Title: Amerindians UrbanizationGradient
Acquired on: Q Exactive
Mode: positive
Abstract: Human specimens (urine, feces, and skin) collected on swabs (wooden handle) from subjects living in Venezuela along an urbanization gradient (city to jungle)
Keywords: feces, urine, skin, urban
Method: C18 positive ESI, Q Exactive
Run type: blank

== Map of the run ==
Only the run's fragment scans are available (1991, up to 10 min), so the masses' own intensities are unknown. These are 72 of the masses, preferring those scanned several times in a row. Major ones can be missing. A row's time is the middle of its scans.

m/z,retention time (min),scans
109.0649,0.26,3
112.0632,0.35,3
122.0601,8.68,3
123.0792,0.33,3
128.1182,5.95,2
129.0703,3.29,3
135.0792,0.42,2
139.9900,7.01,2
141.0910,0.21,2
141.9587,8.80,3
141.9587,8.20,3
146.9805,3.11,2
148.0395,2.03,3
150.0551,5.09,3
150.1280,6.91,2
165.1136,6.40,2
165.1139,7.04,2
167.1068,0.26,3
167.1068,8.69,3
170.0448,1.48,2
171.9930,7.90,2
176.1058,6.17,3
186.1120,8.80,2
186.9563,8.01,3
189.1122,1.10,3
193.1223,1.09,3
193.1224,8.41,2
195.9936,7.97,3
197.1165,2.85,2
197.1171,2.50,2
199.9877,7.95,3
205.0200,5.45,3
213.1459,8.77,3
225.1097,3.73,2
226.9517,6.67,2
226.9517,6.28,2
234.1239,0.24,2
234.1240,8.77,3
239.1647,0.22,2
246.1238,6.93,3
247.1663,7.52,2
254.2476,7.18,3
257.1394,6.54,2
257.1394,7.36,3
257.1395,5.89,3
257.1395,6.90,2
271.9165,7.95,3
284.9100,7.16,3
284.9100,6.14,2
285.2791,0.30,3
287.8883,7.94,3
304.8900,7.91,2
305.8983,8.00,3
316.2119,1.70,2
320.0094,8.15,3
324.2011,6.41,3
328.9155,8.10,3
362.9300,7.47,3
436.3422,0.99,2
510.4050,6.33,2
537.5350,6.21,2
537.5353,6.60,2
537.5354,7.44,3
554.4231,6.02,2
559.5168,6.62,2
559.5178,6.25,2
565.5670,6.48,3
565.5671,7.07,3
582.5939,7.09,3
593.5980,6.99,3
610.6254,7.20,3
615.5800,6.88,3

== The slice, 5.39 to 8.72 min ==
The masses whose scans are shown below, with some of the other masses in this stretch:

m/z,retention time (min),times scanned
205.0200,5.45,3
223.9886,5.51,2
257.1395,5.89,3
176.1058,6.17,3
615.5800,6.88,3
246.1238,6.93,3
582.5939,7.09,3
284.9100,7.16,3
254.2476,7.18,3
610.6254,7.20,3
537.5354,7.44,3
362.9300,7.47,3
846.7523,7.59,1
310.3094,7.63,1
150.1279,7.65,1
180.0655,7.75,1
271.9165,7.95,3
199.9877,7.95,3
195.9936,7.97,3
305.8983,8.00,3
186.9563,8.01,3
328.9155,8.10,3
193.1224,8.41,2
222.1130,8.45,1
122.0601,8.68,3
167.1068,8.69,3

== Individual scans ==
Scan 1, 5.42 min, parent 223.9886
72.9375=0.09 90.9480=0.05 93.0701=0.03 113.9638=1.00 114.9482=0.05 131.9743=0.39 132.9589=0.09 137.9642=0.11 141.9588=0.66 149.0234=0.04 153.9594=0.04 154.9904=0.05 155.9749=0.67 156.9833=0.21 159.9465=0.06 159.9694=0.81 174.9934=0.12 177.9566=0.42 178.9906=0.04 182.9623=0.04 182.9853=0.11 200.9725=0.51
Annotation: Reads as inorganic or metal-containing ion. (p = 0.80)

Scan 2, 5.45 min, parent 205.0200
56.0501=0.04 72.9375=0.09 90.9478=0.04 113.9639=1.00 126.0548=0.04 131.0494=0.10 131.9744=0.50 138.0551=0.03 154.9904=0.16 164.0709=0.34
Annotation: Reads as inorganic or metal-containing ion. This scan alone may not settle the call. (p = 0.78)

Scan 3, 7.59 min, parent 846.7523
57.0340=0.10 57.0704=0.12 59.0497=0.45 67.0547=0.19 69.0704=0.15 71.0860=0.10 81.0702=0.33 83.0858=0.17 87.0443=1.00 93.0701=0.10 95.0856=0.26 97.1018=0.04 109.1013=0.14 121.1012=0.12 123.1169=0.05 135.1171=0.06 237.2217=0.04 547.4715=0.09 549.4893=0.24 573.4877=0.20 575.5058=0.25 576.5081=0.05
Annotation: Lipid: TG 50:3 (C53H96O6, [M+NH4]+).
Peaks:
575.5058: C37H67O4+
573.4877: C37H65O4+
549.4893: C35H65O4+
547.4715: C35H63O4+
135.1171: C10H15+
123.1169: C9H15+
121.1012: C9H13+
109.1013: C8H13+
97.1018: C7H13+
95.0856: C7H11+
93.0701: C7H9+
87.0443: C4H7O2+
83.0858: C6H11+
81.0702: C6H9+
71.0860: C5H11+
69.0704: C5H9+
67.0547: C5H7+
59.0497: C3H7O+
57.0704: C4H9+
57.0340: C3H5O+

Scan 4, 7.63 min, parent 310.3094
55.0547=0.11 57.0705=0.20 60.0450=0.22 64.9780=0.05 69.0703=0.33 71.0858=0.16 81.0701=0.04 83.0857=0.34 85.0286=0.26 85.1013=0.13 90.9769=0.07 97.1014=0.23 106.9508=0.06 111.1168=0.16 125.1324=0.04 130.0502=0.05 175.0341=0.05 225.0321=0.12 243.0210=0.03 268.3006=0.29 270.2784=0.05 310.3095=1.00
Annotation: The ion is C20H40NO+. (p = 1.00).
Peaks:
310.3095: precursor
270.2784: C17H36NO+ loss of C3H4
268.3006: C18H38N+ loss of C2H2O
125.1324: C9H17+ loss of C11H23NO
111.1168: C8H15+ loss of C12H25NO
97.1014: C7H13+
85.1013: C6H13+
83.0857: C6H11+
81.0701: C6H9+
71.0858: C5H11+
69.0703: C5H9+
60.0450: C2H6NO+
57.0705: C4H9+
55.0547: C4H7+

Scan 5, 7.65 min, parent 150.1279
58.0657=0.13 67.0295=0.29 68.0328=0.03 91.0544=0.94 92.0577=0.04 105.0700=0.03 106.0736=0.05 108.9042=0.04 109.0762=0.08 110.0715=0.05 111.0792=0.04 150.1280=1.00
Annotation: The ion is C10H16N+. (p = 1.00). Likely class: Benzene and substituted derivatives.
Peaks:
150.1280: precursor
91.0544: C7H7+ loss of C3H9N
58.0657: C3H8N+ loss of C7H8

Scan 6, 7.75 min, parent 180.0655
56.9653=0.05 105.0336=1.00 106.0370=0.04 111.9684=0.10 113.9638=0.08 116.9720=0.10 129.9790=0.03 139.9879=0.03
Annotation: The ion is C9H10NO3+. (p = 1.00). Likely class: Benzene and substituted derivatives.
Peaks:
105.0336: C7H5O+ loss of C2H5NO2

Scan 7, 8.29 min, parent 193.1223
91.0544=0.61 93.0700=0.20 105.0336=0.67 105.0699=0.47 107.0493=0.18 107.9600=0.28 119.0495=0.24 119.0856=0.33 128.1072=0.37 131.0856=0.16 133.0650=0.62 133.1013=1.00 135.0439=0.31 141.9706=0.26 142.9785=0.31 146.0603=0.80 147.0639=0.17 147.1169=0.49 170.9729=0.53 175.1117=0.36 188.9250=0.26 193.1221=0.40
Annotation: The ion is C12H17O2+. (p = 1.00).
Structure candidates, most likely first:
Jasmonic acid, CCC=CCC1C(=O)CCC1CC(=O)O as [M+H-H2O]+, p=0.27
CC1(C)C2CC=C(C=CC(=O)O)C1C2 as [M+H]+, p=0.08
none of these, p=0.65
Peaks:
193.1221: precursor
175.1117: C12H15O+ loss of H2O
147.1169: C11H15+ loss of CH2O2
135.0439: C8H7O2+ loss of C4H10
133.1013: C10H13+ loss of C2H4O2
133.0650: C9H9O+ loss of C3H8O
131.0856: C10H11+ loss of C2H6O2
119.0856: C9H11+ loss of C3H6O2
119.0495: C8H7O+ loss of C4H10O
107.0493: C7H7O+ loss of C5H10O
105.0699: C8H9+ loss of C4H8O2
105.0336: C7H5O+ loss of C5H12O
93.0700: C7H9+ loss of C5H8O2
91.0544: C7H7+ loss of C5H10O2

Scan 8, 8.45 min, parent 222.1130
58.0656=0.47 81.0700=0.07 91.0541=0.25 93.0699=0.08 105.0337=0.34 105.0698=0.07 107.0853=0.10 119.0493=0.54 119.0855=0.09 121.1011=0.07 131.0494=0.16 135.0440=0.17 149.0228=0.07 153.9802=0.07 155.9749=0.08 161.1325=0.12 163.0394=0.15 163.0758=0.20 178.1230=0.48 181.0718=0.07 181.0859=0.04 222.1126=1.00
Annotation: C12H16NO3+; most likely C12H16NO3 as [M]+. No structure assigned. (p = 0.76).
Structure candidates for C12H16NO3 [M]+, most likely first:
C[N+](C)(C)C(C(=O)O)C(=O)c1ccccc1 (in silico), p=0.17
none of these, p=0.83
Peaks:
222.1126: precursor
181.0859: C10H13O3+ loss of C2H3N
178.1230: C11H16NO+ loss of CO2
163.0758: C10H11O2+ loss of C2H5NO
163.0394: C9H7O3+ loss of C3H9N
149.0228: C8H5O3+ loss of C4H11N
135.0440: C8H7O2+ loss of C4H9NO
131.0494: C9H7O+ loss of C3H9NO2
121.1011: C9H13+ loss of C3H3NO3
119.0855: C9H11+ loss of C3H5NO3
119.0493: C8H7O+ loss of C4H9NO2
107.0853: C8H11+ loss of C4H5NO3
105.0698: C8H9+ loss of C4H7NO3
105.0337: C7H5O+ loss of C5H11NO2
93.0699: C7H9+ loss of C5H7NO3
91.0541: C7H7+ loss of C5H9NO3
81.0700: C6H9+ loss of C6H7NO3
58.0656: C3H8N+ loss of C9H8O3

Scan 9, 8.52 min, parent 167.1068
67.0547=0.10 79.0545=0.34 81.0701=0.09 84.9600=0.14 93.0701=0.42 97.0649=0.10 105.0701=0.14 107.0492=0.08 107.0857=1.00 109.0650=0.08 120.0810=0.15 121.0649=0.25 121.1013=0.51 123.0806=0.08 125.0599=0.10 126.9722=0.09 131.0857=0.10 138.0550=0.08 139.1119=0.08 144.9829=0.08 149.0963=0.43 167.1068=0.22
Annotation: Precursor ion composition C10H15O2+; no structure assigned.
Peaks:
167.1068: precursor
149.0963: C10H13O+ loss of H2O
139.1119: C9H15O+ loss of CO
131.0857: C10H11+ loss of 2 H2O
125.0599: C7H9O2+ loss of C3H6
123.0806: C8H11O+ loss of C2H4O
121.1013: C9H13+ loss of CH2O2
121.0649: C8H9O+ loss of C2H6O
109.0650: C7H9O+ loss of C3H6O
107.0857: C8H11+ loss of C2H4O2
107.0492: C7H7O+ loss of C3H8O
105.0701: C8H9+ loss of C2H6O2
97.0649: C6H9O+ loss of C4H6O
93.0701: C7H9+ loss of C3H6O2
81.0701: C6H9+ loss of C4H6O2
79.0545: C6H7+ loss of C4H8O2
67.0547: C5H7+ loss of C5H8O2

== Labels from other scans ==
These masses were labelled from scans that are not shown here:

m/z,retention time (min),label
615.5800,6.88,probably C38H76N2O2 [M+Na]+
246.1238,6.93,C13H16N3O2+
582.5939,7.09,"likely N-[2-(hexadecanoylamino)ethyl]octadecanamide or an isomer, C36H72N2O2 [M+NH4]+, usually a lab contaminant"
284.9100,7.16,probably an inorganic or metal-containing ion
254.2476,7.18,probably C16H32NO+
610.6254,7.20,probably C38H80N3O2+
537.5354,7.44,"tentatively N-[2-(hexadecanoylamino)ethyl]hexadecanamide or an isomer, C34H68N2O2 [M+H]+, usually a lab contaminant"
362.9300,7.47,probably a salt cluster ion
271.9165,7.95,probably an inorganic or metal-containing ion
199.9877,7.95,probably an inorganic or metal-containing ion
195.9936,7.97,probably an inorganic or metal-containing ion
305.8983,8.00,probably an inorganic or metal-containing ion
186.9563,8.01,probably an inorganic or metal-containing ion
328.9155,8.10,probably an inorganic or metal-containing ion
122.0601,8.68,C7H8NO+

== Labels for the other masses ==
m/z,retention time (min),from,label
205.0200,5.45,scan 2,probably an inorganic or metal-containing ion
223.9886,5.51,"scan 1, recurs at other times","probably an inorganic or metal-containing ion (perhaps background, or a peak's tail)"
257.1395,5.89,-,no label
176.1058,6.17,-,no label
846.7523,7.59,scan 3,"TG 50:3, C53H96O6 [M+NH4]+"
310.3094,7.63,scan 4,C20H40NO+
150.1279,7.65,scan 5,C10H16N+
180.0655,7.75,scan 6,C9H10NO3+
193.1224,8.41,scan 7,C12H17O2+
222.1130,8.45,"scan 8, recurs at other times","probably C12H16NO3 [M]+ (perhaps background, or a peak's tail)"
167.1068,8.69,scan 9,C10H15O2+